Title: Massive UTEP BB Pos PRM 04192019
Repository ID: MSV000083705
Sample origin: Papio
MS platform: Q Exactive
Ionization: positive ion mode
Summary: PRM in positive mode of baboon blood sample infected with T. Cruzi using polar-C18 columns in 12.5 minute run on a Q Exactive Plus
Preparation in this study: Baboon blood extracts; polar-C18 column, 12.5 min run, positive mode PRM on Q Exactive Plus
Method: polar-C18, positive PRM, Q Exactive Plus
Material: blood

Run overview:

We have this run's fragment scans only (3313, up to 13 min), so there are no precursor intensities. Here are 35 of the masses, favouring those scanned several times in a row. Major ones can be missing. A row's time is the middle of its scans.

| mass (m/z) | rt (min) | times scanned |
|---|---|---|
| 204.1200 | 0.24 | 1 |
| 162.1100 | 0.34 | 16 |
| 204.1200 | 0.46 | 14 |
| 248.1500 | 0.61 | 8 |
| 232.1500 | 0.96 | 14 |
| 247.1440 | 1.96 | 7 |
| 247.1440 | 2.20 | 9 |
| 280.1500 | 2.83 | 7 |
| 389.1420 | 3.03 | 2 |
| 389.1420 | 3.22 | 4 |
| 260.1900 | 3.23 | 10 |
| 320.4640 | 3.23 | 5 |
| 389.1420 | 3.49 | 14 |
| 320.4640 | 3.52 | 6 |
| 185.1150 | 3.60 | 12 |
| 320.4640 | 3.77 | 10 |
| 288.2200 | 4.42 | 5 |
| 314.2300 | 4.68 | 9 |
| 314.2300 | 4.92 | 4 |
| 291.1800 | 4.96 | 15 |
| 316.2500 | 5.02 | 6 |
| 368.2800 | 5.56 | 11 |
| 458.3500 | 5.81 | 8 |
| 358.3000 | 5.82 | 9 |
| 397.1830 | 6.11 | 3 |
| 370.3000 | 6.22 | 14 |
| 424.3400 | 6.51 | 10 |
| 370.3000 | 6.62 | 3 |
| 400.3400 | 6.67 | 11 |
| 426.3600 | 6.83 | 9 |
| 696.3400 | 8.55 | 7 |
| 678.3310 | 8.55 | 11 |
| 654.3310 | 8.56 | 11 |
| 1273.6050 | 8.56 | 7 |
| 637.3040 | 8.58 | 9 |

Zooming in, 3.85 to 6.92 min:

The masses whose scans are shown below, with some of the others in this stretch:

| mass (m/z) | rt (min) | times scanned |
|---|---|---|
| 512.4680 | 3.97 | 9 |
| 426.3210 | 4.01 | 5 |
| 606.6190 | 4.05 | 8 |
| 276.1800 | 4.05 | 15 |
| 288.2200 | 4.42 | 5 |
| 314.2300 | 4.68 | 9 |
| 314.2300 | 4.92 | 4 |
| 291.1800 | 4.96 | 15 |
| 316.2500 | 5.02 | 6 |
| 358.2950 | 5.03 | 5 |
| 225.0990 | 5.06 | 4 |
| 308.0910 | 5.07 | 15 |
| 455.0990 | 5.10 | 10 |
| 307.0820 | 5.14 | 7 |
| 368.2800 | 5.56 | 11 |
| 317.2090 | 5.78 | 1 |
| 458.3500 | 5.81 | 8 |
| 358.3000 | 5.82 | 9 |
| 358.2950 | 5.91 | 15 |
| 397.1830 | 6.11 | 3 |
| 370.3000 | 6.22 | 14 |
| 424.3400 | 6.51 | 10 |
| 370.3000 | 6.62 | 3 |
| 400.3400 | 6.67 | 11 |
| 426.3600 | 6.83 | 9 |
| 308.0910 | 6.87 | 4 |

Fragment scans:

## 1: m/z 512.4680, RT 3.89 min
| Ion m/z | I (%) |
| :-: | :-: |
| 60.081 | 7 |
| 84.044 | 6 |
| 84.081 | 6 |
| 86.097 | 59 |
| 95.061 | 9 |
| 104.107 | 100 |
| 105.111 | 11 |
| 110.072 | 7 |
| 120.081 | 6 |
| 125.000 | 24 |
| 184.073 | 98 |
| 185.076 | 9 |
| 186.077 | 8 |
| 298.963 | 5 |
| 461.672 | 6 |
By mass alone: 104.107 C5H14NO+, 95.061 C5H7N2+, 86.097 C5H12N+, 84.081 C5H10N+, 84.044 C4H6NO+, 60.081 C3H10N+. Formula: undetermined. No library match.

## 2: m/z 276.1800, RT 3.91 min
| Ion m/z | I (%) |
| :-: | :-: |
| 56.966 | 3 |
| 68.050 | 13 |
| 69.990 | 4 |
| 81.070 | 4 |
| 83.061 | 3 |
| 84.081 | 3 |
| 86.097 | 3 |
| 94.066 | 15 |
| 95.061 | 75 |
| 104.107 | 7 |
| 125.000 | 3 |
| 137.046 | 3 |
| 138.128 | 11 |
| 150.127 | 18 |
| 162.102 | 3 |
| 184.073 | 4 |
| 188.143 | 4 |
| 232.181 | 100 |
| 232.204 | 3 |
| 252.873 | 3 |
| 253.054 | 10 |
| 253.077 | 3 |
By mass alone: 104.107 C5H14NO+, 95.061 C5H7N2+, 94.066 C6H8N+, 68.050 C4H6N+. Formula: undetermined. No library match.

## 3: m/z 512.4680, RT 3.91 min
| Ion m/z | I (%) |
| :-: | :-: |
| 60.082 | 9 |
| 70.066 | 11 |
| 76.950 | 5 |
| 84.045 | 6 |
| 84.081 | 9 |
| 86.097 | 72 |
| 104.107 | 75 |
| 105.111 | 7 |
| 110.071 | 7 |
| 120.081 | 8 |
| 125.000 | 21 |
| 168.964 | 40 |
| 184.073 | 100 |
By mass alone: 120.081 C8H10N+, 104.107 C5H14NO+, 86.097 C5H12N+, 84.081 C5H10N+, 84.045 C4H6NO+, 70.066 C4H8N+, 60.082 C3H10N+. Formula: undetermined. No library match.

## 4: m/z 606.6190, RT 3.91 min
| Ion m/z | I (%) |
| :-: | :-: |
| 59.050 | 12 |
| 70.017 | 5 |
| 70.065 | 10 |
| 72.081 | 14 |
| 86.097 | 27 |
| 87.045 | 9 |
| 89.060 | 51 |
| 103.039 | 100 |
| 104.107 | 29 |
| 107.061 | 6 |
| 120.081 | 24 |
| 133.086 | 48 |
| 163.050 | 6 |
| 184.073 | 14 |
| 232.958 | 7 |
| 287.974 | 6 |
By mass alone: 120.081 C8H10N+, 104.107 C5H14NO+, 103.039 C4H7O3+, 89.060 C4H9O2+, 87.045 C4H7O2+, 86.097 C5H12N+, 72.081 C4H10N+, 70.065 C4H8N+, 59.050 C3H7O+. Formula: undetermined. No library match.

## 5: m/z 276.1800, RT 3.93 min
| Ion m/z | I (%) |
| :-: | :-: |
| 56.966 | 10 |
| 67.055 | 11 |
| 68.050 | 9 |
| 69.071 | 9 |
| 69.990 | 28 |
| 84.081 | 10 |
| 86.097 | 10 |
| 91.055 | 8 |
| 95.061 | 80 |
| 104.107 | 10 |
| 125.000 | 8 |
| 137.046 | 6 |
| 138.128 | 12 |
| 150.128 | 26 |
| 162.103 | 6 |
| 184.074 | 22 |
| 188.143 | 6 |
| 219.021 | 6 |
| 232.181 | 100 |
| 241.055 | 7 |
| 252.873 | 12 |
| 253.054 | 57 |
By mass alone: 104.107 C5H14NO+, 95.061 C5H7N2+, 91.055 C7H7+, 86.097 C5H12N+, 84.081 C5H10N+, 69.071 C5H9+, 68.050 C4H6N+, 67.055 C5H7+. Formula: undetermined. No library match.

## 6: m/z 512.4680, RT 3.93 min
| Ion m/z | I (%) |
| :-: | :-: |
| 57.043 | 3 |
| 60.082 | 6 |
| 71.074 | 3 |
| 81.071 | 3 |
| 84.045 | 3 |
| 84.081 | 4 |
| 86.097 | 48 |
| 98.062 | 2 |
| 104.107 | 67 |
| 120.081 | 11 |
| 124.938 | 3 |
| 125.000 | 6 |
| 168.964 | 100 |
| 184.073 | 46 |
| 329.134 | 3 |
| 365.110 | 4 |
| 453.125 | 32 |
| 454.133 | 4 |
By mass alone: 120.081 C8H10N+, 104.107 C5H14NO+, 86.097 C5H12N+, 60.082 C3H10N+. Formula: undetermined. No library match.

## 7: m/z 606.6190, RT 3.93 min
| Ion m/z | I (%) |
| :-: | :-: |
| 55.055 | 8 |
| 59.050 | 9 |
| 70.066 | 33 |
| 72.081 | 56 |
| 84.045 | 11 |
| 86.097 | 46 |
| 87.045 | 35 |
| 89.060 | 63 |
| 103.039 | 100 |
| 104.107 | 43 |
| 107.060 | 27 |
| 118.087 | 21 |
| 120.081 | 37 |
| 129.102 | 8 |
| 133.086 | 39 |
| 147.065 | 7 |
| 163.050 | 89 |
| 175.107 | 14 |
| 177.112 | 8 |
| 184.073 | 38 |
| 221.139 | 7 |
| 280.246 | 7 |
By mass alone: 118.087 C5H12NO2+, 104.107 C5H14NO+, 103.039 C4H7O3+, 89.060 C4H9O2+, 87.045 C4H7O2+, 86.097 C5H12N+, 84.045 C4H6NO+, 72.081 C4H10N+, 70.066 C4H8N+, 59.050 C3H7O+, 55.055 C4H7+. Formula: undetermined. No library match.

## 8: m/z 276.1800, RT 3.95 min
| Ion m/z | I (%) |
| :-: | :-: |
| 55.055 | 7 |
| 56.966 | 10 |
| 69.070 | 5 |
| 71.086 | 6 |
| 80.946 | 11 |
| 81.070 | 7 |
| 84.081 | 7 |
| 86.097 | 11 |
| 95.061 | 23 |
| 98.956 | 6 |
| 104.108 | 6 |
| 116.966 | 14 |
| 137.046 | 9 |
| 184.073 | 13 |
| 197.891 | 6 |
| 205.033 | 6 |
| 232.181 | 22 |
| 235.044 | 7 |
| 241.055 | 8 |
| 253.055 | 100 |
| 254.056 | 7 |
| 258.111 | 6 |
By mass alone: 104.108 C5H14NO+, 95.061 C5H7N2+, 86.097 C5H12N+, 84.081 C5H10N+, 81.070 C6H9+, 71.086 C5H11+, 69.070 C5H9+, 55.055 C4H7+. Formula: undetermined. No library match.

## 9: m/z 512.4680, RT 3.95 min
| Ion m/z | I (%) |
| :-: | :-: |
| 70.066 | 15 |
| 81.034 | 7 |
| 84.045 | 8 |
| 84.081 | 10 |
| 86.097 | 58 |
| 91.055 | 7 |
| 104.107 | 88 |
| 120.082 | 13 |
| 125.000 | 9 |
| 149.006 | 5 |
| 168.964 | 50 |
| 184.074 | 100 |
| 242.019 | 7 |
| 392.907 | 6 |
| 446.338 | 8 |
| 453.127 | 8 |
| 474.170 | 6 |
By mass alone: 120.082 C8H10N+, 104.107 C5H14NO+, 91.055 C7H7+, 86.097 C5H12N+, 84.081 C5H10N+, 84.045 C4H6NO+, 70.066 C4H8N+. Formula: undetermined. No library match.

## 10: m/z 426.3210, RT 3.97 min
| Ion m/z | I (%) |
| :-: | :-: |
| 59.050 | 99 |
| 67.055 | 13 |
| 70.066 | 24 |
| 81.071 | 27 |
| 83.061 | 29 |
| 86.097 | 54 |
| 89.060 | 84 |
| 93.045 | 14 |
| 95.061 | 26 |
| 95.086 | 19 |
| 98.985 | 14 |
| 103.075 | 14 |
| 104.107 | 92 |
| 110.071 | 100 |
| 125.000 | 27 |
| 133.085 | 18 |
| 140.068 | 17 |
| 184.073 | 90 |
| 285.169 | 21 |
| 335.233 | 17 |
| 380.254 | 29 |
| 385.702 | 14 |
By mass alone: 104.107 C5H14NO+, 95.086 C7H11+, 95.061 C5H7N2+, 89.060 C4H9O2+, 86.097 C5H12N+, 83.061 C4H7N2+, 81.071 C6H9+, 70.066 C4H8N+, 67.055 C5H7+, 59.050 C3H7O+. Formula: undetermined. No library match.

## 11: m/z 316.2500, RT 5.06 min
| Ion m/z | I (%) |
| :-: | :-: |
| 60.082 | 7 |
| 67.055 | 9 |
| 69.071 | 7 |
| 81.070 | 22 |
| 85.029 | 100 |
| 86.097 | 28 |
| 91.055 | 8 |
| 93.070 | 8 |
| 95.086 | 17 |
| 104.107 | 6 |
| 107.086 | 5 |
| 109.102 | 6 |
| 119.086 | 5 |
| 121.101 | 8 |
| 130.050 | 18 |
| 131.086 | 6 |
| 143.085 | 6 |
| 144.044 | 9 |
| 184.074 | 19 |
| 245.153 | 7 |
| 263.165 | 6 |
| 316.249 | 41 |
Best ion formula, uncertain: C17H34NO4+.
Peak formulas, by exact mass:
60.082: C3H10N+
67.055: C5H7+
69.071: C5H9+
81.070: C6H9+
85.029: C4H5O2+
86.097: C5H12N+
91.055: C7H7+
93.070: C7H9+
95.086: C7H11+
104.107: C5H14NO+
107.086: C8H11+
109.102: C8H13+
119.086: C9H11+
121.101: C9H13+
130.050: C5H8NO3+ (loss of C12H26O)
131.086: C10H11+
143.085: C11H11+
316.249: C17H34NO4+ (precursor)

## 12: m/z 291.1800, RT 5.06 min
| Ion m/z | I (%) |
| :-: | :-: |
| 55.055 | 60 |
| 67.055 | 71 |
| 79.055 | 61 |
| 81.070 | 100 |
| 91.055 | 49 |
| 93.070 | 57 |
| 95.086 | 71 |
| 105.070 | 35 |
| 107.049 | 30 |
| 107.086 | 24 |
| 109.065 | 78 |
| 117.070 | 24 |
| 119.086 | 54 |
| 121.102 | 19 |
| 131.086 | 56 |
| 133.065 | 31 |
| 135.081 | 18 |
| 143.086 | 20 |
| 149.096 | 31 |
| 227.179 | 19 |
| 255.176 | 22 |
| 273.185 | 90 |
Best ion formula, uncertain: C14H27O6+.
Peak formulas, by exact mass:
55.055: C4H7+
67.055: C5H7+
79.055: C6H7+
81.070: C6H9+
91.055: C7H7+
93.070: C7H9+
95.086: C7H11+ (loss of C7H16O6)
105.070: C8H9+
107.049: C7H7O+
107.086: C8H11+
109.065: C7H9O+
117.070: C9H9+
119.086: C9H11+
121.102: C9H13+
131.086: C10H11+
133.065: C9H9O+
135.081: C9H11O+
143.086: C11H11+
149.096: C10H13O+

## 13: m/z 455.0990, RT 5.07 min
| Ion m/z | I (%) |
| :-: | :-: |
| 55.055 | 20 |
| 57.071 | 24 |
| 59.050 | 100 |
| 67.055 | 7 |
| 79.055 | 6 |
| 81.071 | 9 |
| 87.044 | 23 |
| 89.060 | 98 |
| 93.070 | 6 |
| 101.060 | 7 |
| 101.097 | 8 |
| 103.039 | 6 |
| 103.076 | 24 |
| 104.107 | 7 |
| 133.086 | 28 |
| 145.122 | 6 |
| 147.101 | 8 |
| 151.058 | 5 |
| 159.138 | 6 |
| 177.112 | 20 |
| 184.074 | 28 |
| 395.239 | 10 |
By mass alone: 104.107 C5H14NO+, 103.039 C4H7O3+, 93.070 C7H9+, 89.060 C4H9O2+, 87.044 C4H7O2+, 81.071 C6H9+, 79.055 C6H7+, 67.055 C5H7+, 59.050 C3H7O+, 57.071 C4H9+, 55.055 C4H7+. Ranked ion formulas (unconfirmed): C23H19O10+ 0.30. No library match.

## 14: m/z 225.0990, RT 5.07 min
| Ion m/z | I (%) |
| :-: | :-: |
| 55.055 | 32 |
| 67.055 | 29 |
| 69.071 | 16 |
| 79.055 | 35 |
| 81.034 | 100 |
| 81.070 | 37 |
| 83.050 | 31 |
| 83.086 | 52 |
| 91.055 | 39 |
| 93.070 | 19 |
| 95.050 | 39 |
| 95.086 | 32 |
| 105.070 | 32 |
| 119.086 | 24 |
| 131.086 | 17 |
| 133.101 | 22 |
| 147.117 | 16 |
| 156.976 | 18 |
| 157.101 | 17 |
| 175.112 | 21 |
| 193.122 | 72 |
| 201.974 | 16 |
By mass alone: 157.101 C12H13+, 131.086 C10H11+, 119.086 C9H11+, 105.070 C8H9+, 95.086 C7H11+, 93.070 C7H9+, 91.055 C7H7+, 83.086 C6H11+, 81.070 C6H9+, 79.055 C6H7+, 69.071 C5H9+, 67.055 C5H7+, 55.055 C4H7+. Formula: undetermined. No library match.

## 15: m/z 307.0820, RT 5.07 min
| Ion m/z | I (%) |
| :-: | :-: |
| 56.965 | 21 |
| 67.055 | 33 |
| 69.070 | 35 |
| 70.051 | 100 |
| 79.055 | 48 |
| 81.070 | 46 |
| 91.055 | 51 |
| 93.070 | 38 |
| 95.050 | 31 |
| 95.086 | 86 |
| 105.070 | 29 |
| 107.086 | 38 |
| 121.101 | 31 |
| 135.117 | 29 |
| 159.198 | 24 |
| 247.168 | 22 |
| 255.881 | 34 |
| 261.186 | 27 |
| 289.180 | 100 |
Best ion formula, uncertain: C15H15O7+. This spectrum alone may not be enough to confirm it.
Peak formulas, by exact mass:
67.055: C5H7+
69.070: C5H9+
79.055: C6H7+
81.070: C6H9+
91.055: C7H7+
93.070: C7H9+
95.050: C6H7O+
95.086: C7H11+
105.070: C8H9+
107.086: C8H11+ (loss of C7H4O7)

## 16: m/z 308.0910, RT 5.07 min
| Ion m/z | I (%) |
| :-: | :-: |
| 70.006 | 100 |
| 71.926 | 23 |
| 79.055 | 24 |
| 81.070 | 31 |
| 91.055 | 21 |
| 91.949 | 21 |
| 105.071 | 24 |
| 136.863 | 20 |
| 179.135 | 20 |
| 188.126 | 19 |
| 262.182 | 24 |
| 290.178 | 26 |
Ranked ion formulas (unconfirmed): C18H14NO4+ 0.63. Under C18H14NO4+: assigned product ions: 105.071 C8H9+, 91.055 C7H7+, 79.055 C6H7+. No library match.

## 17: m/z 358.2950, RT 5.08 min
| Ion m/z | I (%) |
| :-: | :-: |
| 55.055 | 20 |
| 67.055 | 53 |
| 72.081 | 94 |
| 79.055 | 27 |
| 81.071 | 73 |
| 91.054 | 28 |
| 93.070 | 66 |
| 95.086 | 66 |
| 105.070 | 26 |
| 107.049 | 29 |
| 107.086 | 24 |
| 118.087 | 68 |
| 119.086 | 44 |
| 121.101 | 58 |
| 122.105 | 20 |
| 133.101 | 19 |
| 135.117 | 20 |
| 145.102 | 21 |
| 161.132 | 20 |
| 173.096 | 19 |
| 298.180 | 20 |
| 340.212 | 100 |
Best ion formula, uncertain: C20H40NO4+. This scan alone may not settle the call.
Peak formulas, by exact mass:
55.055: C4H7+
67.055: C5H7+
72.081: C4H10N+
79.055: C6H7+
81.071: C6H9+
91.054: C7H7+
93.070: C7H9+
95.086: C7H11+
105.070: C8H9+
107.049: C7H7O+
107.086: C8H11+
118.087: C5H12NO2+
119.086: C9H11+
121.101: C9H13+
133.101: C10H13+
135.117: C10H15+
145.102: C11H13+
161.132: C12H17+
173.096: C12H13O+

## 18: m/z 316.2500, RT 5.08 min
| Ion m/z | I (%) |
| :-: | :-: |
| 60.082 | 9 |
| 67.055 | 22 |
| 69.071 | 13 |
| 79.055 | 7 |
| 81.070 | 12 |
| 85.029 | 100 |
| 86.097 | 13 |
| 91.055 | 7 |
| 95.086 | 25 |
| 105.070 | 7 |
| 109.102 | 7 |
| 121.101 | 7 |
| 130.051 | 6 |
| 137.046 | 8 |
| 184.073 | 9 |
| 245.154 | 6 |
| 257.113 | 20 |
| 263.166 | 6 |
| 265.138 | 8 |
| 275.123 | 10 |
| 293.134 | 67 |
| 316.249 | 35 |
Best ion formula, uncertain: C17H34NO4+.
Peak formulas, by exact mass:
60.082: C3H10N+
67.055: C5H7+
69.071: C5H9+
79.055: C6H7+
81.070: C6H9+
85.029: C4H5O2+
86.097: C5H12N+
91.055: C7H7+
95.086: C7H11+
105.070: C8H9+
109.102: C8H13+
121.101: C9H13+
130.051: C5H8NO3+ (loss of C12H26O)
316.249: C17H34NO4+ (precursor)

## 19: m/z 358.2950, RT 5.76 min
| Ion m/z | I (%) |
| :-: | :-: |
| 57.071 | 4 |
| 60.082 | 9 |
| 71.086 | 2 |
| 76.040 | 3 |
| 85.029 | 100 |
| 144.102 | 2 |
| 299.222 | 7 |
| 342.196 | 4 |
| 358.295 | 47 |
Fragments are those of a acylcarnitine. Mass fits CAR 13:0, C20H39NO4, as [M+H]+.
Peak formulas, by exact mass:
60.082: C3H10N+
85.029: C4H5O2+
299.222: C17H31O4+ (loss of C3H9N)
358.295: C20H40NO4+ (precursor)

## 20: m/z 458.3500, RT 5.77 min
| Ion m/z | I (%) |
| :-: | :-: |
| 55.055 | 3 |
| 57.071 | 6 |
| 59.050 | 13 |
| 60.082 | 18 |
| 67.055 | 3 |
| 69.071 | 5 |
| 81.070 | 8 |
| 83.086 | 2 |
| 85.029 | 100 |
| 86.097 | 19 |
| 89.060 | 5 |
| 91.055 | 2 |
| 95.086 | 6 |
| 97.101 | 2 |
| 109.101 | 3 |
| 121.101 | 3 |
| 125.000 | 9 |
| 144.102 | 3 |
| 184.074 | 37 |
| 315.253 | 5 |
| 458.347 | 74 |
CAR 18:1;O2, C25H47NO6, [M+H]+; acylcarnitine by its class-specific fragments. Only the carbons, unsaturation and extra oxygens of the chain are known.
Peak formulas, by exact mass:
57.071: C4H9+
59.050: C3H7O+
60.082: C3H10N+
69.071: C5H9+
81.070: C6H9+
85.029: C4H5O2+
86.097: C5H12N+
95.086: C7H11+
315.253: C18H35O4+ (loss of C7H13NO2)
458.347: C25H48NO6+ (precursor)

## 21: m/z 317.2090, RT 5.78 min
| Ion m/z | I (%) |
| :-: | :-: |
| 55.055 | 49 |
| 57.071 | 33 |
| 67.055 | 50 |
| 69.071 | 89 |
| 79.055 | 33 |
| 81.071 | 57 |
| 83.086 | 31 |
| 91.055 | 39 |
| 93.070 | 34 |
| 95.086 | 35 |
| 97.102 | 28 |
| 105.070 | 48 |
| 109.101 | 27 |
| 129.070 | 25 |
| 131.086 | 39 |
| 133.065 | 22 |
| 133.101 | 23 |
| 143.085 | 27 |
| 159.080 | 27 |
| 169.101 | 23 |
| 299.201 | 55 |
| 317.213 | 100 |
The ion is best explained as C20H29O3+.
Peak formulas, by exact mass:
55.055: C4H7+
57.071: C4H9+
67.055: C5H7+
69.071: C5H9+
79.055: C6H7+
81.071: C6H9+
83.086: C6H11+
91.055: C7H7+
93.070: C7H9+
95.086: C7H11+
97.102: C7H13+
105.070: C8H9+
109.101: C8H13+
129.070: C10H9+ (loss of C10H20O3)
131.086: C10H11+ (loss of C10H18O3)
133.065: C9H9O+ (loss of C11H20O2)
133.101: C10H13+ (loss of C10H16O3)
143.085: C11H11+ (loss of C9H18O3)
159.080: C11H11O+ (loss of C9H18O2)
169.101: C13H13+ (loss of C7H16O3)
299.201: C20H27O2+ (loss of H2O)
317.213: C20H29O3+ (precursor)

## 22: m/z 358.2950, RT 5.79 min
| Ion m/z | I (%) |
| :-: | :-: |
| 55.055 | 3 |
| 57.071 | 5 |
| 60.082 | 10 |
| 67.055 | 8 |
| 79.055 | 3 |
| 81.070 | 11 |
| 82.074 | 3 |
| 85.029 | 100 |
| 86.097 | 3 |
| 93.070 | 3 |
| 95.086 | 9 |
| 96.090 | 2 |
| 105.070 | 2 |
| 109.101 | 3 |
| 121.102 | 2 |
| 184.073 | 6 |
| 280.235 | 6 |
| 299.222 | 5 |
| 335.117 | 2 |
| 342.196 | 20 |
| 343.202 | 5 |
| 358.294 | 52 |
acylcarnitine; CAR 13:0; C20H39NO4; [M+H]+.
Peak formulas, by exact mass:
57.071: C4H9+
60.082: C3H10N+
67.055: C5H7+
81.070: C6H9+
85.029: C4H5O2+
95.086: C7H11+
299.222: C17H31O4+ (loss of C3H9N)
358.294: C20H40NO4+ (precursor)

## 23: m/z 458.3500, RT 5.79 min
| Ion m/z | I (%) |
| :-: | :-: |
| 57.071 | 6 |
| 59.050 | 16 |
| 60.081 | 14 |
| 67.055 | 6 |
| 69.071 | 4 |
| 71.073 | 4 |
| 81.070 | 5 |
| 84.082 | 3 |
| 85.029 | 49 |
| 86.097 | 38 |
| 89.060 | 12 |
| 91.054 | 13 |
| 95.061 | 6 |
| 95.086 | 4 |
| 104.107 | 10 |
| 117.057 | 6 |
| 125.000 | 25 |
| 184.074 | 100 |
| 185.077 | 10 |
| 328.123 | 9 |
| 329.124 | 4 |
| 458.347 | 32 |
CAR 18:1;O2, C25H47NO6, [M+H]+; acylcarnitine by its class-specific fragments.
Peak formulas, by exact mass:
57.071: C4H9+
59.050: C3H7O+
60.081: C3H10N+
67.055: C5H7+
81.070: C6H9+
85.029: C4H5O2+
86.097: C5H12N+
91.054: C7H7+
104.107: C5H14NO+
458.347: C25H48NO6+ (precursor)

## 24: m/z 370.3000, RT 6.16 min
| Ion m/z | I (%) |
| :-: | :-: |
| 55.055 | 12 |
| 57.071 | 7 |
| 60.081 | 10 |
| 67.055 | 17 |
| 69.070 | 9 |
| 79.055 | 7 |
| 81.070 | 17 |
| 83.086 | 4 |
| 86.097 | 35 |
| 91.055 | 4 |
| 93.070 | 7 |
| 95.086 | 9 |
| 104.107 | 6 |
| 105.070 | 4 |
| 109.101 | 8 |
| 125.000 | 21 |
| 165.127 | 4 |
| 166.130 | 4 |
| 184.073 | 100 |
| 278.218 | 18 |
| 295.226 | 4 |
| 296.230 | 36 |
By mass alone: 109.101 C8H13+, 104.107 C5H14NO+, 95.086 C7H11+, 93.070 C7H9+, 86.097 C5H12N+, 81.070 C6H9+, 79.055 C6H7+, 69.070 C5H9+, 67.055 C5H7+, 60.081 C3H10N+, 57.071 C4H9+, 55.055 C4H7+. Formula: undetermined. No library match.

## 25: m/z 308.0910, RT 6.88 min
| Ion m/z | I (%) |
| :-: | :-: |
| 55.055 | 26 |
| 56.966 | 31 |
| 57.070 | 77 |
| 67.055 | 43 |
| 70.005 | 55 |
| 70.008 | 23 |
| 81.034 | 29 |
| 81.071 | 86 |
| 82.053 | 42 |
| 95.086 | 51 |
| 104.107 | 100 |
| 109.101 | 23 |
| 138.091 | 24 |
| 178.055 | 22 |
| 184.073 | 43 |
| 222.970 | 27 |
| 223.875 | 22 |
By mass alone: 109.101 C8H13+, 104.107 C5H14NO+, 95.086 C7H11+, 81.071 C6H9+, 67.055 C5H7+, 57.070 C4H9+, 55.055 C4H7+. Ranked ion formulas (unconfirmed): C10H18N3O6S+ 0.10. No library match.

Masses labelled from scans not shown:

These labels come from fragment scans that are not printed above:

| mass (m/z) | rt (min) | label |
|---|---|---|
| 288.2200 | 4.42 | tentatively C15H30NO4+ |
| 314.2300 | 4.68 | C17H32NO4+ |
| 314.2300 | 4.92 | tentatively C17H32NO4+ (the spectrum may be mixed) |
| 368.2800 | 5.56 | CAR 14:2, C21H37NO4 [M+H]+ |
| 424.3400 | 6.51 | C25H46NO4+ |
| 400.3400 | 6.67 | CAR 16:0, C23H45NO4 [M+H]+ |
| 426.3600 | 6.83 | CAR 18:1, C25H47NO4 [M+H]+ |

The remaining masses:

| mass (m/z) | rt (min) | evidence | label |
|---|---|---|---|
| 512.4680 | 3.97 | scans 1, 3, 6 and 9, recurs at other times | unknown (perhaps background, or a peak's tail) |
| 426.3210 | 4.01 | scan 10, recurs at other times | unknown (perhaps background, or a peak's tail) |
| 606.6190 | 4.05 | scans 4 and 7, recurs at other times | unknown (perhaps background, or a peak's tail) |
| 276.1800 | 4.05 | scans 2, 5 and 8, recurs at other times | unknown (perhaps background, or a peak's tail) |
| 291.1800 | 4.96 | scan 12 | tentatively C14H27O6+ |
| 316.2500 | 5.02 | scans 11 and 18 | tentatively C17H34NO4+ |
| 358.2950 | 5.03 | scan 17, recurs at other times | tentatively C20H40NO4+ (perhaps background, or a peak's tail) |
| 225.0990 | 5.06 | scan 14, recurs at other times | unknown (perhaps background, or a peak's tail) |
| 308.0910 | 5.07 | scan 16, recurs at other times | unknown (perhaps background, or a peak's tail) |
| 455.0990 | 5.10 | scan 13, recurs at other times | unknown (perhaps background, or a peak's tail) |
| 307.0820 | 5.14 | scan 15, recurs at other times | tentatively C15H15O7+ (perhaps background, or a peak's tail) |
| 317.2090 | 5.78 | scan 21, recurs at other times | C20H29O3+ (perhaps background, or a peak's tail) |
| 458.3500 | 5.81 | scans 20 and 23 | CAR 18:1;O2, C25H47NO6 [M+H]+ |
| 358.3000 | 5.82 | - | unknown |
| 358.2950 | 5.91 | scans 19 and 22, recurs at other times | CAR 13:0, C20H39NO4 [M+H]+ (perhaps background, or a peak's tail) |
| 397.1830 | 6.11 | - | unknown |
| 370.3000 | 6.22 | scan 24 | unknown |
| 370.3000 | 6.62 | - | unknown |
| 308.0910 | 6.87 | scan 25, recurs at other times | unknown (perhaps background, or a peak's tail) |